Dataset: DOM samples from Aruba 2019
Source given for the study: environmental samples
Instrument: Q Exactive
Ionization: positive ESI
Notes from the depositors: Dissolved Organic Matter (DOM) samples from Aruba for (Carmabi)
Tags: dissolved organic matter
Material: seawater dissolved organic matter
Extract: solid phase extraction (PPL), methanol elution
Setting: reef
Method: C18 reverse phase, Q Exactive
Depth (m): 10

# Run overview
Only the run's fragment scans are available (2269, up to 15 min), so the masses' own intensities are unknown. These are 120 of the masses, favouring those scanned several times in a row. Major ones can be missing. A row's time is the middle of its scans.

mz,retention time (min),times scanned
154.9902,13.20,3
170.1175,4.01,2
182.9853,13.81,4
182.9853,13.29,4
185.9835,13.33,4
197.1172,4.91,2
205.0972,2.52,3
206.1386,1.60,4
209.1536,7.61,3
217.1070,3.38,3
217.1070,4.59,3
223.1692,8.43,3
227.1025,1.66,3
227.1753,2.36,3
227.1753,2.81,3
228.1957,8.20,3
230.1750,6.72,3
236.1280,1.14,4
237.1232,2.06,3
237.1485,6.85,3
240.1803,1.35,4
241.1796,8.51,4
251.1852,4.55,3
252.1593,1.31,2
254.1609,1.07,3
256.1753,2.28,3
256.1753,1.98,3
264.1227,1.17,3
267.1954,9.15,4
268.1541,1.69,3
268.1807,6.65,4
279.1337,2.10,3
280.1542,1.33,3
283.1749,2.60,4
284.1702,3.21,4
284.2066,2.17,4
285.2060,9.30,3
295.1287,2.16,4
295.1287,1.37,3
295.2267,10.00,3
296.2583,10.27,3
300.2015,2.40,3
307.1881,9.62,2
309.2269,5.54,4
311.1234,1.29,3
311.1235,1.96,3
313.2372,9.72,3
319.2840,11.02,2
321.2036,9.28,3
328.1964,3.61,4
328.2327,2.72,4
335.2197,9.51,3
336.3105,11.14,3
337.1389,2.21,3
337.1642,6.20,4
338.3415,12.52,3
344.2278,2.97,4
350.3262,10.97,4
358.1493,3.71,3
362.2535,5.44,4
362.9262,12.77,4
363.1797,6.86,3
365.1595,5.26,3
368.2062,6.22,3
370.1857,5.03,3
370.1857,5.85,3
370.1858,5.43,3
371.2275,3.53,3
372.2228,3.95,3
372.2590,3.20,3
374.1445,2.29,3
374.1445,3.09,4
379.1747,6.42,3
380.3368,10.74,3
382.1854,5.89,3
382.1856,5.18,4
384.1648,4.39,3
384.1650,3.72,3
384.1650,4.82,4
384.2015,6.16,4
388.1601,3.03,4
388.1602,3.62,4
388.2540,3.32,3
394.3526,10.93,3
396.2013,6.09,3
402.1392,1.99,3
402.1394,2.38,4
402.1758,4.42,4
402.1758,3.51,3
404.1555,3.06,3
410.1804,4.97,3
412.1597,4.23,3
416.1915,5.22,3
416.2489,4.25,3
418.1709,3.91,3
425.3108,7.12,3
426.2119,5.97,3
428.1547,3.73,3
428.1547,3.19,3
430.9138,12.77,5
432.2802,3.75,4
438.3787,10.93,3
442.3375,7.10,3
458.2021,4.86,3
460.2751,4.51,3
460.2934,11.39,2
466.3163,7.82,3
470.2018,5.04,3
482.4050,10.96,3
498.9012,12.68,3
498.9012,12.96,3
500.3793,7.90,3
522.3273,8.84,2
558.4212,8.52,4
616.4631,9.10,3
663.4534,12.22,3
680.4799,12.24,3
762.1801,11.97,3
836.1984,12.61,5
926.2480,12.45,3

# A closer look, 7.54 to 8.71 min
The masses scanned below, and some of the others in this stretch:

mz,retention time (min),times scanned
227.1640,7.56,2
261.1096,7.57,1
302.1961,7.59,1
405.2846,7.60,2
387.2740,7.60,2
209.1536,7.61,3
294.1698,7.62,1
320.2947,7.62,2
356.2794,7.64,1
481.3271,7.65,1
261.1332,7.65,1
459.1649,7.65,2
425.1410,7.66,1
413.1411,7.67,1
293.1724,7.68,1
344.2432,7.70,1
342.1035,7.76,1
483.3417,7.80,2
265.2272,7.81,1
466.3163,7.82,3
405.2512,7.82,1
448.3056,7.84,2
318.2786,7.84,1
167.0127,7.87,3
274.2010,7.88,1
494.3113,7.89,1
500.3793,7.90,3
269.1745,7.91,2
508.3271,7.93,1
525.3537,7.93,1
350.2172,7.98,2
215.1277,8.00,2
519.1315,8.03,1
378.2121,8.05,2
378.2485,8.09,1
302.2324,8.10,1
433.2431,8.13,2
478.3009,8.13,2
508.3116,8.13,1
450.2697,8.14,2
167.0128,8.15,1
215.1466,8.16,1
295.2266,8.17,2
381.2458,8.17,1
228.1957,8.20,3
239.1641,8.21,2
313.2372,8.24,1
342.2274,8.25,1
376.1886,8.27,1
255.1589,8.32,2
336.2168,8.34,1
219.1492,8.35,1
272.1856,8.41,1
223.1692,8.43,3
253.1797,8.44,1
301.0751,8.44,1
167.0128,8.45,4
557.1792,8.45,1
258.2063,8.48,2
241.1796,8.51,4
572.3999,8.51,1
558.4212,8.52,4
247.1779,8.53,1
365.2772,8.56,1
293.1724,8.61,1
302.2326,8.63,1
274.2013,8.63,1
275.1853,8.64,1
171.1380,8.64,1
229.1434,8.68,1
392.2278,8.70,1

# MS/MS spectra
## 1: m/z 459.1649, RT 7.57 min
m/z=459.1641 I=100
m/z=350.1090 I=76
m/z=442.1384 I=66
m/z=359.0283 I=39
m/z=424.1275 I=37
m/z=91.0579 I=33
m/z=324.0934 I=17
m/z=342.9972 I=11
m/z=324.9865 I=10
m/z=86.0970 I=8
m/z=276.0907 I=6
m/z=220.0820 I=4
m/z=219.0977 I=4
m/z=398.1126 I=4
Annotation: Neutral losses: NH3 to 442.1384. Fragments with one fitting formula: 86.0970 C5H12N+. No confident formula. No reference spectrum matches.

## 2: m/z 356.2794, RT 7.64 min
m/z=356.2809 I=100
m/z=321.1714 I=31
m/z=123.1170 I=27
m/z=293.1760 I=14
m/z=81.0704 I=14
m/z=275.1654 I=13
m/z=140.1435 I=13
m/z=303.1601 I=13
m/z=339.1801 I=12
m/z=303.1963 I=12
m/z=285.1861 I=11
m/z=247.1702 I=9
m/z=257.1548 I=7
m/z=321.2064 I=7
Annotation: Ion formula C20H38NO4+; adduct and structure open. This scan alone may not settle the call.

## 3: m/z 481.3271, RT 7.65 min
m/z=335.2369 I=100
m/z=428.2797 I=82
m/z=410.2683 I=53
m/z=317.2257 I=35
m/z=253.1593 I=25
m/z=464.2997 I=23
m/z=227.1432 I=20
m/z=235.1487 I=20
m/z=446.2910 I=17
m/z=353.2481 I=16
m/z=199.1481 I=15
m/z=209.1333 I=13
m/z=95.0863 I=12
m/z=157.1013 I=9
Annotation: [M+NH4]+ of C26H41NO6; a weak lead is 7-oxo-glycodeoxycholate, CC(CCC(=O)NCC(=O)O)C1CCC2C3C(=O)CC4CC(O)CCC4(C)C3CC(O)C12C or something close to it. Estimated probability 0.52. Likely class: Steroids and steroid derivatives.
Annotated peaks: 95.0863 = C7H11+; 157.1013 = C12H13+; 199.1481 = C15H19+; 209.1333 = C16H17+; 227.1432 = C16H19O+; 235.1487 = C18H19+; 253.1593 = C18H21O+; 335.2369 = C24H31O+; 353.2481 = C24H33O2+; 410.2683 = C23H38O6+•; 428.2797 = C26H38NO4+ (2 H2O + NH3 lost); 446.2910 = C26H40NO5+ (H2O + NH3 lost)
Ranked candidates for C26H41NO6 [M+NH4]+: 7-oxo-glycodeoxycholate, CC(CCC(=O)NCC(=O)O)C1CCC2C3C(=O)CC4CC(O)CCC4(C)C3CC(O)C12C, p=0.41; none of these, p=0.59

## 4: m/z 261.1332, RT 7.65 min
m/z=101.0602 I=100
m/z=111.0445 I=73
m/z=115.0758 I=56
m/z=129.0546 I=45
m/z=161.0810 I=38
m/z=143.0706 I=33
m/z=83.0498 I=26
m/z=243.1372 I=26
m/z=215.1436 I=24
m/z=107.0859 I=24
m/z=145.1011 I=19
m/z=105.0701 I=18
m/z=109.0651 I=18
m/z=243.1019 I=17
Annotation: C12H21O6+; most likely C12H20O6 as [M+H]+. No structure assigned. Estimated probability 0.85.
Annotated peaks: 83.0498 = C5H7O+ (C7H14O5 lost); 101.0602 = C5H9O2+ (C7H12O4 lost); 105.0701 = C8H9+; 107.0859 = C8H11+ (C4H10O6 lost); 109.0651 = C7H9O+ (C5H12O5 lost); 111.0445 = C6H7O2+ (C6H14O4 lost); 115.0758 = C6H11O2+ (C6H10O4 lost); 129.0546 = C6H9O3+ (C6H12O3 lost); 143.0706 = C7H11O3+ (C5H10O3 lost); 145.1011 = C11H13+; 161.0810 = C7H13O4+ (C5H8O2 lost)

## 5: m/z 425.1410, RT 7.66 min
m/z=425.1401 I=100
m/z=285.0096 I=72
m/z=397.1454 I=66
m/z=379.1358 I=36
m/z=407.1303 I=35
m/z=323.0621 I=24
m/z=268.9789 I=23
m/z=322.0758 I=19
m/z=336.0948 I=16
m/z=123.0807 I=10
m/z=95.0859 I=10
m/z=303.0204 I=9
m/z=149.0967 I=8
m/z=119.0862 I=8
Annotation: Neutral losses: H2O to 407.1303, CH2O2 to 379.1358. Candidate ion formulas, none certain: C15H25N2O12+, score 0.53. If right, neutral C15H24N2O12, [M+H]+. Assuming C15H25N2O12+: fragments: 407.1303 C15H23N2O11+, 397.1454 C14H25N2O11+, 379.1358 C14H23N2O10+, 323.0621 C11H15O11+, 285.0096 C7H9O12+, 149.0967 C10H13O+, 123.0807 C8H11O+, 119.0862 C9H11+, 95.0859 C7H11+. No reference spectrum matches.

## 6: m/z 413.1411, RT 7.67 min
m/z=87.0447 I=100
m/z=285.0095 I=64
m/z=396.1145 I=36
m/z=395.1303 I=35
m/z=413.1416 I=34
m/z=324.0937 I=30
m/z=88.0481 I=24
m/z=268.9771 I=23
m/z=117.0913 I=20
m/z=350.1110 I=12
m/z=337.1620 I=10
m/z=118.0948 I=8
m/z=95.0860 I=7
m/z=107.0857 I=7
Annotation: Neutral losses: NH3 to 396.1145, H2O to 395.1303. Fragments with one fitting formula: 117.0913 C6H13O2+, 107.0857 C8H11+, 95.0860 C7H11+, 87.0447 C4H7O2+. Candidate ion formulas, none certain: C15H29N2O7S2+, score 0.32. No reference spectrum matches.

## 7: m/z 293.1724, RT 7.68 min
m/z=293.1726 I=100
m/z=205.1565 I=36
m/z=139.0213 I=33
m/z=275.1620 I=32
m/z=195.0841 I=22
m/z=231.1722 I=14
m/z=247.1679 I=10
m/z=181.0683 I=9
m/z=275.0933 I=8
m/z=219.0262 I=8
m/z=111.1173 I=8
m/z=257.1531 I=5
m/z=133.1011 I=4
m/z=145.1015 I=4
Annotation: C15H26NaO4+; most likely C15H26O4 as [M+Na]+. No structure assigned. This scan alone may not settle the call. Estimated probability 0.75.
Annotated peaks: 111.1173 = C8H15+ (C7H11NaO4 lost); 133.1011 = C10H13+; 145.1015 = C11H13+; 205.1565 = C12H22NaO+ (C3H4O3 lost); 231.1722 = C14H24NaO+ (CH2O3 lost); 247.1679 = C14H24NaO2+ (CH2O2 lost); 275.1620 = C15H24NaO3+ (H2O lost); 293.1726 = C15H26NaO4+ (precursor)

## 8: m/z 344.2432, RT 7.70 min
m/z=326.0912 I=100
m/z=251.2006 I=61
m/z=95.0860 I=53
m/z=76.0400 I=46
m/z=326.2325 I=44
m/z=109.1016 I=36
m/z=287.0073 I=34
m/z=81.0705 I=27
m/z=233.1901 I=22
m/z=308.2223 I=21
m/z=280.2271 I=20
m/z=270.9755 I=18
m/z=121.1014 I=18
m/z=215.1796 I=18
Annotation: C18H34NO5+; most likely C18H33NO5 as [M+H]+. No structure assigned. Estimated probability 0.95. Likely class: Carboxylic acids and derivatives.
Annotated peaks: 76.0400 = C2H6NO2+; 81.0705 = C6H9+; 95.0860 = C7H11+; 109.1016 = C8H13+; 121.1014 = C9H13+; 215.1796 = C16H23+; 233.1901 = C16H25O+; 251.2006 = C16H27O2+ (C2H7NO3 lost); 280.2271 = C17H30NO2+ (CH2O2 + H2O lost); 308.2223 = C18H30NO3+ (2 H2O lost); 326.2325 = C18H32NO4+ (H2O lost)
Ranked candidates for C18H33NO5 [M+H]+: O=C(O)CNC(=O)CCCCCCCCC(=O)CCCCCCO (in silico), p=0.09; 16-(carboxymethylamino)-16-oxohexadecanoic acid, O=C(O)CCCCCCCCCCCCCCC(=O)NCC(=O)O (in silico), p=0.03; none of these, p=0.88

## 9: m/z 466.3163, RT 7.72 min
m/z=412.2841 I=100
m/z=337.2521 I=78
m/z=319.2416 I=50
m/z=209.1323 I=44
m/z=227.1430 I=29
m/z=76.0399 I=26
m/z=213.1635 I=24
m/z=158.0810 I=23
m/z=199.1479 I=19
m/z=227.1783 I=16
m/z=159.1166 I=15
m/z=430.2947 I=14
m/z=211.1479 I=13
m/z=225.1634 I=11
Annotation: Ion formula C26H44NO6+; adduct and structure open.

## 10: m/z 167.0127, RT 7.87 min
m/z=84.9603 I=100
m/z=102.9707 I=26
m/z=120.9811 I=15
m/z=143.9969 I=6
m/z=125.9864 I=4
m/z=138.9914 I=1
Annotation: Reads as inorganic or metal-containing ion. Estimated probability 0.80.

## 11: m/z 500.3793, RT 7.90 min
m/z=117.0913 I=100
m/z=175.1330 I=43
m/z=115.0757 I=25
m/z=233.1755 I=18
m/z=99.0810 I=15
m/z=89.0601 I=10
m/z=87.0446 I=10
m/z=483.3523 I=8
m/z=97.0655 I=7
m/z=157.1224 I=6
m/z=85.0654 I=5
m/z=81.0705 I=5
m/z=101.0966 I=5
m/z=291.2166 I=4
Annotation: [M+NH4]+ of C24H50O9, probably PPG (8), CC(O)COC(C)COC(C)COC(C)COC(C)COC(C)COC(C)COC(C)CO. Estimated probability 0.75. Likely class: Organooxygen compounds.
Annotated peaks: 81.0705 = C6H9+; 85.0654 = C5H9O+; 87.0446 = C4H7O2+; 89.0601 = C4H9O2+ from *COC(C)CO; 97.0655 = C6H9O+; 99.0810 = C6H11O+; 101.0966 = C6H13O+; 115.0757 = C6H11O2+; 117.0913 = C6H13O2+; 157.1224 = C9H17O2+; 175.1330 = C9H19O3+; 233.1755 = C12H25O4+
Ranked candidates for C24H50O9 [M+NH4]+: PPG (8), CC(O)COC(C)COC(C)COC(C)COC(C)COC(C)COC(C)COC(C)CO, p=0.75; OCCCOCCCOCCCOCCCOCCCOCCCOCCCOCCCO, p=0.05; CC(O)COC(C)COC(C)COC(C)COCC(C)OCC(C)OCC(C)OCC(C)O, p=0.04; none of these, p=0.16

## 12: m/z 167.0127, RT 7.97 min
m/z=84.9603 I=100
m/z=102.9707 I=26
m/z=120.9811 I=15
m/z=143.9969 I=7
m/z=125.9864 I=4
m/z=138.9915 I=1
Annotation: Reads as inorganic or metal-containing ion. Estimated probability 0.80.

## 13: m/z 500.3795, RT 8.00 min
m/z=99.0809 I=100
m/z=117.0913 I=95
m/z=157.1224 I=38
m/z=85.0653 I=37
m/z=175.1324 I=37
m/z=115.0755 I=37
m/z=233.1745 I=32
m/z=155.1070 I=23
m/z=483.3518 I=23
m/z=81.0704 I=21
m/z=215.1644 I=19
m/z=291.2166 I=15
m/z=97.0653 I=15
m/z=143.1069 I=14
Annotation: [M+NH4]+ of C24H50O9; a weak lead is PPG (8), CC(O)COC(C)COC(C)COC(C)COC(C)COC(C)COC(C)COC(C)CO or something close to it. Estimated probability 0.51. Likely class: Organooxygen compounds.
Annotated peaks: 81.0704 = C6H9+; 85.0653 = C5H9O+; 97.0653 = C6H9O+; 99.0809 = C6H11O+; 115.0755 = C6H11O2+; 117.0913 = C6H13O2+; 143.1069 = C8H15O2+; 155.1070 = C9H15O2+; 157.1224 = C9H17O2+; 175.1324 = C9H19O3+; 215.1644 = C12H23O3+; 233.1745 = C12H25O4+
Ranked candidates for C24H50O9 [M+NH4]+: PPG (8), CC(O)COC(C)COC(C)COC(C)COC(C)COC(C)COC(C)COC(C)CO, p=0.14; OCCCOCCCOCCCOCCCOCCCOCCCOCCCOCCCO, p=0.06; none of these, p=0.80

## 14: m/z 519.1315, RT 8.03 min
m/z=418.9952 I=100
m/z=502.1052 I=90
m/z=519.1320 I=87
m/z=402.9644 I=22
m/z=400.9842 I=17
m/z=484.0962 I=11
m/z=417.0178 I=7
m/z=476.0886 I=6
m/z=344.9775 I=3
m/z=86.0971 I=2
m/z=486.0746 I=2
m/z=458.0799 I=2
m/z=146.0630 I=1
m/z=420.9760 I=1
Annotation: Neutral losses: NH3 to 502.1052, H2O + NH3 to 484.0962. No confident formula. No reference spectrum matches.

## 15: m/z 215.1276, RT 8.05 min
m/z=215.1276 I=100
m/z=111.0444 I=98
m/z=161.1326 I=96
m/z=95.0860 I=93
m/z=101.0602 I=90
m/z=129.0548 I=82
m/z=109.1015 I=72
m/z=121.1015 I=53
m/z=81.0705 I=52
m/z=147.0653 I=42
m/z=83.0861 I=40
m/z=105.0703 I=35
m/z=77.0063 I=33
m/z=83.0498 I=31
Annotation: C11H19O4+; most likely C11H18O4 as [M+H]+. No structure assigned. Estimated probability 0.83.
Annotated peaks: 81.0705 = C6H9+ (C5H10O4 lost); 83.0498 = C5H7O+ (C6H12O3 lost); 83.0861 = C6H11+ (C5H8O4 lost); 95.0860 = C7H11+ (C4H8O4 lost); 101.0602 = C5H9O2+ (C6H10O2 lost); 105.0703 = C8H9+; 109.1015 = C8H13+ (C3H6O4 lost); 111.0444 = C6H7O2+ (C5H12O2 lost); 121.1015 = C9H13+ (C2H6O4 lost); 129.0548 = C6H9O3+ (C5H10O lost); 147.0653 = C6H11O4+ (C5H8 lost); 215.1276 = C11H19O4+ (precursor)

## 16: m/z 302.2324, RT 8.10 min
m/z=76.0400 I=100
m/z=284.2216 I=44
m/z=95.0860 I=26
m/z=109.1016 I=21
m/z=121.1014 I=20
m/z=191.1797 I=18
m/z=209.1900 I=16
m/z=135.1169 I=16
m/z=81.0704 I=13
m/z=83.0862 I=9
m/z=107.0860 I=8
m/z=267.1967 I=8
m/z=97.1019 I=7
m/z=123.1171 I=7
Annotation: A weak lead: FA 14:0;O amide of glycine, C16H31NO4, [M+H]+. Estimated probability 0.82.
Annotated peaks: 76.0400 = C2H6NO2+; 81.0704 = C6H9+; 83.0862 = C6H11+; 95.0860 = C7H11+; 97.1019 = C7H13+; 107.0860 = C8H11+; 109.1016 = C8H13+ (C8H19NO4 lost); 121.1014 = C9H13+; 123.1171 = C9H15+ (C7H17NO4 lost); 135.1169 = C10H15+; 191.1797 = C14H23+; 209.1900 = C14H25O+ (C2H7NO3 lost); 267.1967 = C16H27O3+ (H2O + NH3 lost); 284.2216 = C16H30NO3+ (H2O lost)

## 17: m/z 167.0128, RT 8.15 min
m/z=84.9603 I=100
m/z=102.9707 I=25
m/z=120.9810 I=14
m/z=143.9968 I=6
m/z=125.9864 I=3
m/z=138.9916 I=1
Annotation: Reads as inorganic or metal-containing ion. Estimated probability 0.80.

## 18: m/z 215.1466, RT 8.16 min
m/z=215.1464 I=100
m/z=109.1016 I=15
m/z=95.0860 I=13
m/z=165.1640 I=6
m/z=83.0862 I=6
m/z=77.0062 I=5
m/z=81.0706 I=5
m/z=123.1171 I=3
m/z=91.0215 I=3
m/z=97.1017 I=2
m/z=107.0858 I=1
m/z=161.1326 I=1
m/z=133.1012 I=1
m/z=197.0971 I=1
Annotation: C12H23OS+; most likely C12H22OS as [M+H]+. No structure assigned. Estimated probability 0.90.
Annotated peaks: 77.0062 = C2H5OS+ (C10H18 lost); 81.0706 = C6H9+ (C6H14OS lost); 83.0862 = C6H11+ (C6H12OS lost); 91.0215 = C3H7OS+ (C9H16 lost); 95.0860 = C7H11+ (C5H12OS lost); 97.1017 = C7H13+ (C5H10OS lost); 107.0858 = C8H11+; 109.1016 = C8H13+ (C4H10OS lost); 123.1171 = C9H15+ (C3H8OS lost); 133.1012 = C10H13+; 161.1326 = C12H17+; 165.1640 = C12H21+ (H2OS lost); 215.1464 = C12H23OS+ (precursor)

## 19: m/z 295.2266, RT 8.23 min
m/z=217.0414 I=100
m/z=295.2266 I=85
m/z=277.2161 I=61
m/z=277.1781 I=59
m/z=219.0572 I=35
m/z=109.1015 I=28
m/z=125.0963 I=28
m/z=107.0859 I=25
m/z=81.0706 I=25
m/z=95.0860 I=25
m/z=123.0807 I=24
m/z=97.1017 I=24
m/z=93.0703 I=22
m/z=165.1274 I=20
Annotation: Ion formula C18H31O3+; adduct and structure open. Estimated probability 1.00.
Annotated peaks: 81.0706 = C6H9+; 93.0703 = C7H9+; 95.0860 = C7H11+; 97.1017 = C7H13+ (C11H18O3 lost); 107.0859 = C8H11+ (C10H20O3 lost); 109.1015 = C8H13+ (C10H18O3 lost); 123.0807 = C8H11O+ (C10H20O2 lost); 125.0963 = C8H13O+ (C10H18O2 lost); 165.1274 = C11H17O+ (C7H14O2 lost); 277.2161 = C18H29O2+ (H2O lost); 295.2266 = C18H31O3+ (precursor)

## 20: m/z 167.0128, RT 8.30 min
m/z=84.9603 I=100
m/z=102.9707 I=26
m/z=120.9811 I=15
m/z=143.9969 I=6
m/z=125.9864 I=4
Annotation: Reads as inorganic or metal-containing ion. Estimated probability 0.80.

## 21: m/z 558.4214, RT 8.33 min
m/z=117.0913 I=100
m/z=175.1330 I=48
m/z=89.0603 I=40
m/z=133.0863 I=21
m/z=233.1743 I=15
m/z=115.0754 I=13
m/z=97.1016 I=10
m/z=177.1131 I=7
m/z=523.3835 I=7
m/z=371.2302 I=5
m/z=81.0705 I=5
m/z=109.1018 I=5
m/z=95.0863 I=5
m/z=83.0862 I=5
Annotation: Tentatively PPG (9), CC(O)COC(C)COC(C)COC(C)COC(C)COC(C)COC(C)COC(C)COC(C)CO (C27H56O10, [M+NH4]+). Estimated probability 0.63. Likely class: Organooxygen compounds.
Annotated peaks: 81.0705 = C6H9+; 83.0862 = C6H11+; 89.0603 = C4H9O2+; 95.0863 = C7H11+; 97.1016 = C7H13+; 109.1018 = C8H13+; 115.0754 = C6H11O2+; 117.0913 = C6H13O2+; 133.0863 = C6H13O3+; 175.1330 = C9H19O3+; 177.1131 = C8H17O4+; 233.1743 = C12H25O4+
Ranked candidates for C27H56O10 [M+NH4]+: PPG (9), CC(O)COC(C)COC(C)COC(C)COC(C)COC(C)COC(C)COC(C)COC(C)CO, p=0.63; none of these, p=0.37

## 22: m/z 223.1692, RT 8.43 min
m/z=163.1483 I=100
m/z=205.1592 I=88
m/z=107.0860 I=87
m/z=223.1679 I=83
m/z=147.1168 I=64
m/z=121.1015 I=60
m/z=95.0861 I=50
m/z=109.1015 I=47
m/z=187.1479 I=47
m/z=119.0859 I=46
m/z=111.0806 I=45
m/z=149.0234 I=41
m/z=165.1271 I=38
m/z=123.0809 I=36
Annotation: Neutral losses: H2O to 205.1592, 2 H2O to 187.1479, C2H4O2 to 163.1483. Candidate ion formulas, none certain: C14H23O2+, score 0.96. Assuming C14H23O2+: fragment formulas: 205.1592 C14H21O+, 187.1479 C14H19+, 165.1271 C11H17O+, 163.1483 C12H19+, 147.1168 C11H15+, 123.0809 C8H11O+, 121.1015 C9H13+, 119.0859 C9H11+, 111.0806 C7H11O+, 109.1015 C8H13+, 107.0860 C8H11+, 95.0861 C7H11+. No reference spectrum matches.

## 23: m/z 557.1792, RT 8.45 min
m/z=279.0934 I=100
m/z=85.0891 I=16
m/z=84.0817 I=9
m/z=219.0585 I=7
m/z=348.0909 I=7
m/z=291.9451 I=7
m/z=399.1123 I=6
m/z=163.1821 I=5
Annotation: Ion formula probably C36H31O2P2+. Another ion of the same compound would help confirm this.

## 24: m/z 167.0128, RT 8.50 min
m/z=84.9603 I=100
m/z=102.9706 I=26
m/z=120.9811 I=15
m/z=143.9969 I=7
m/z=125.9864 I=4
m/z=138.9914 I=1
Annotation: Reads as inorganic or metal-containing ion. Estimated probability 0.80.

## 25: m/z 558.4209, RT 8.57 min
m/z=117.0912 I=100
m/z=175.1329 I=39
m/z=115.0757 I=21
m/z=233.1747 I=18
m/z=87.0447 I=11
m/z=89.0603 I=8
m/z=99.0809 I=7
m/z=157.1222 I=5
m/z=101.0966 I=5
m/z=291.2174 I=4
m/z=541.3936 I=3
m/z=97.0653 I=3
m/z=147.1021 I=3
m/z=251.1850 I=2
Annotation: Tentatively PPG (9), CC(O)COC(C)COC(C)COC(C)COC(C)COC(C)COC(C)COC(C)COC(C)CO (C27H56O10, [M+NH4]+). Estimated probability 0.67.
Annotated peaks: 87.0447 = C4H7O2+; 89.0603 = C4H9O2+; 99.0809 = C6H11O+; 101.0966 = C6H13O+; 115.0757 = C6H11O2+; 117.0912 = C6H13O2+; 157.1222 = C9H17O2+; 175.1329 = C9H19O3+; 233.1747 = C12H25O4+; 291.2174 = C15H31O5+
Ranked candidates for C27H56O10 [M+NH4]+: PPG (9), CC(O)COC(C)COC(C)COC(C)COC(C)COC(C)COC(C)COC(C)COC(C)CO, p=0.67; none of these, p=0.33

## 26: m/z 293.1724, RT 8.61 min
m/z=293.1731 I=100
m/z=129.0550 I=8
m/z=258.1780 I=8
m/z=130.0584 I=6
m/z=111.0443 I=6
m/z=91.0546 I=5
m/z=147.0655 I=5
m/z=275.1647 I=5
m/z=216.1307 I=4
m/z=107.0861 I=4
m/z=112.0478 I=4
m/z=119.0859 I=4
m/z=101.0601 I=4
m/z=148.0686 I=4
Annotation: C15H26NaO4+; most likely C15H26O4 as [M+Na]+. No structure assigned. Another ion of the same compound would help confirm this. Estimated probability 0.79.
Annotated peaks: 91.0546 = C7H7+; 101.0601 = C5H9O2+ (C10H17NaO2 lost); 107.0861 = C8H11+ (C7H15NaO4 lost); 111.0443 = C6H7O2+ (C9H19NaO2 lost); 119.0859 = C9H11+; 129.0550 = C6H9O3+ (C9H17NaO lost); 147.0655 = C6H11O4+ (C9H15Na lost); 293.1731 = C15H26NaO4+ (precursor)

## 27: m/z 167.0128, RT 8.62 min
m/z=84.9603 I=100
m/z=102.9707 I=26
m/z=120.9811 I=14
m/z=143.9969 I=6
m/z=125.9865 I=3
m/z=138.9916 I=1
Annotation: Reads as inorganic or metal-containing ion. Estimated probability 0.80.

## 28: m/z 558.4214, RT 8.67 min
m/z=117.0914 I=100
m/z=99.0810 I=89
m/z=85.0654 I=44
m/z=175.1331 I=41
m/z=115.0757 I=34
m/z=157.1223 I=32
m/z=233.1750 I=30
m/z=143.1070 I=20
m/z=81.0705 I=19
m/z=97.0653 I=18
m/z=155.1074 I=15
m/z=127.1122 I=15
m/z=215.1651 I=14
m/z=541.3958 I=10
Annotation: [M+NH4]+ of C27H56O10; a weak lead is PPG (9), CC(O)COC(C)COC(C)COC(C)COC(C)COC(C)COC(C)COC(C)COC(C)CO or something close to it. Estimated probability 0.53.
Annotated peaks: 81.0705 = C6H9+; 85.0654 = C5H9O+; 97.0653 = C6H9O+; 99.0810 = C6H11O+; 115.0757 = C6H11O2+; 117.0914 = C6H13O2+; 127.1122 = C8H15O+; 143.1070 = C8H15O2+; 155.1074 = C9H15O2+; 157.1223 = C9H17O2+; 175.1331 = C9H19O3+; 215.1651 = C12H23O3+; 233.1750 = C12H25O4+; 541.3958 = C27H57O10+ (NH3 lost)
Ranked candidates for C27H56O10 [M+NH4]+: PPG (9), CC(O)COC(C)COC(C)COC(C)COC(C)COC(C)COC(C)COC(C)COC(C)CO, p=0.17; none of these, p=0.83

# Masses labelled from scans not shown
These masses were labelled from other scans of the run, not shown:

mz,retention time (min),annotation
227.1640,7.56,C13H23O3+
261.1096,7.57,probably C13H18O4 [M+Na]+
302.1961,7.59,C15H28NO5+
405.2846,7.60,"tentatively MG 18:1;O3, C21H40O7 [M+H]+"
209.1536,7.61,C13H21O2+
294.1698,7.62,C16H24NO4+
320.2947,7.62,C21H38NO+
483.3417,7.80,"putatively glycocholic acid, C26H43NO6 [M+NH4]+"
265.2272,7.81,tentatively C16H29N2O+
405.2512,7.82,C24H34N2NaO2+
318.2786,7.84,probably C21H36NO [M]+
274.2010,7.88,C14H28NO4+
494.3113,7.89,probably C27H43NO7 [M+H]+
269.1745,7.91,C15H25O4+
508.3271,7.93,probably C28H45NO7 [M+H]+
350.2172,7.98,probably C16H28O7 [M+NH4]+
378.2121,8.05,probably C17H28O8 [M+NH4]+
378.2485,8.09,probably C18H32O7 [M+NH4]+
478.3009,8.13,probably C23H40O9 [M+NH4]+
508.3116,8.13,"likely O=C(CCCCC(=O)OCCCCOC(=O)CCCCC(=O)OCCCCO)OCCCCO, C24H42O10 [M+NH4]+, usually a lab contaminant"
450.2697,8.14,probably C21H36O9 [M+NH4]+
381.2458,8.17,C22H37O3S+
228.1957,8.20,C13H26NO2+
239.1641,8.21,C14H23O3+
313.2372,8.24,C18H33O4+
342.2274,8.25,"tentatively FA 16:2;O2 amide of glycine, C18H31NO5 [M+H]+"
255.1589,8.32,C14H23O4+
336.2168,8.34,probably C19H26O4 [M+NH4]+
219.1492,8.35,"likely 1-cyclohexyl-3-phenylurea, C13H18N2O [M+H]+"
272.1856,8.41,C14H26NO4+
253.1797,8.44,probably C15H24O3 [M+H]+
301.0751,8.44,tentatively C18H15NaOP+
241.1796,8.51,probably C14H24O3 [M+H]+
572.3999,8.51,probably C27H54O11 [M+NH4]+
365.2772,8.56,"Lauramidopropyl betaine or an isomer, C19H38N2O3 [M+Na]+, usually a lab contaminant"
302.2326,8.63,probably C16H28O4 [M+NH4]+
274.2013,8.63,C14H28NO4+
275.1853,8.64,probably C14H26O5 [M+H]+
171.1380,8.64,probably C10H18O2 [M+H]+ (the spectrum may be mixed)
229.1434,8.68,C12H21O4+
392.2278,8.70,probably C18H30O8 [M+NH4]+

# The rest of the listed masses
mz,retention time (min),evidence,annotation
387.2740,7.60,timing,probably [M+H-H2O]+ of the molecule that gives 405.2846 (tentatively MG 18:1;O3)
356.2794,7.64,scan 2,probably C20H38NO4+
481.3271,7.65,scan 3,"tentatively 7-oxo-glycodeoxycholate or an isomer, C26H41NO6 [M+NH4]+"
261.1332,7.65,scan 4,probably C12H20O6 [M+H]+
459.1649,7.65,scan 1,not assigned
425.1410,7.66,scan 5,not assigned
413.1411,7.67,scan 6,not assigned
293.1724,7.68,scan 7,probably C15H26O4 [M+Na]+
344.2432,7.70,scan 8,probably C18H33NO5 [M+H]+
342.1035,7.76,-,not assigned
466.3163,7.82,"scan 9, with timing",probably [M+H]+ of the molecule that gives 483.3417 (putatively glycocholic acid)
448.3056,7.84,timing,probably [M+H-H2O]+ of the molecule that gives 483.3417 (putatively glycocholic acid)
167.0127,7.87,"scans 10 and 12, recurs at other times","probably an inorganic or metal-containing ion (perhaps background, or a peak's tail)"
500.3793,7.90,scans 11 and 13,"likely PPG (8), C24H50O9 [M+NH4]+, usually a lab contaminant"
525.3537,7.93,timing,probably [M+NH4]+ of the molecule that gives 508.3271 (C28H45NO7)
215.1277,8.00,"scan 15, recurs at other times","probably C11H18O4 [M+H]+ (perhaps background, or a peak's tail)"
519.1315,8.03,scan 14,not assigned
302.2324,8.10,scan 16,"tentatively FA 14:0;O amide of glycine, C16H31NO4 [M+H]+"
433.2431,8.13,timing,probably [M+H]+ of the molecule that gives 450.2697 (C21H36O9)
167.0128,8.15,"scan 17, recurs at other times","probably an inorganic or metal-containing ion (perhaps background, or a peak's tail)"
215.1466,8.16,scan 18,probably C12H22OS [M+H]+
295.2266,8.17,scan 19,C18H31O3+
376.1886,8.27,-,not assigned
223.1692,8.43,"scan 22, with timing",probably [M+H-H2O]+ of the molecule that gives 241.1796 (C14H24O3)
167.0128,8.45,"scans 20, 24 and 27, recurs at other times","probably an inorganic or metal-containing ion (perhaps background, or a peak's tail)"
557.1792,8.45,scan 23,tentatively C36H31O2P2+
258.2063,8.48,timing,probably [M+NH4]+ of the molecule that gives 241.1796 (C14H24O3)
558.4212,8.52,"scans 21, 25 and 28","tentatively PPG (9), C27H56O10 [M+NH4]+, usually a lab contaminant"
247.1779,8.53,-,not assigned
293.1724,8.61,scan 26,probably C15H26O4 [M+Na]+

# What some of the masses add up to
- At 7.60 min, 2 masses probably come from one molecule, tentatively MG 18:1;O3 (C21H40O7): 405.2846 [M+H]+ and 387.2740 [M+H-H2O]+.
- At 7.80 min, 3 masses probably come from one molecule, putatively glycocholic acid (C26H43NO6): 483.3417 [M+NH4]+, 466.3163 [M+H]+ and 448.3056 [M+H-H2O]+.
- At 7.93 min, 2 masses probably come from one molecule, C28H45NO7: 508.3271 [M+H]+ and 525.3537 [M+NH4]+.
- At 8.14 min, 2 masses probably come from one molecule, C21H36O9: 450.2697 [M+NH4]+ and 433.2431 [M+H]+.
- At 8.51 min, 3 masses probably come from one molecule, C14H24O3: 241.1796 [M+H]+, 258.2063 [M+NH4]+ and 223.1692 [M+H-H2O]+.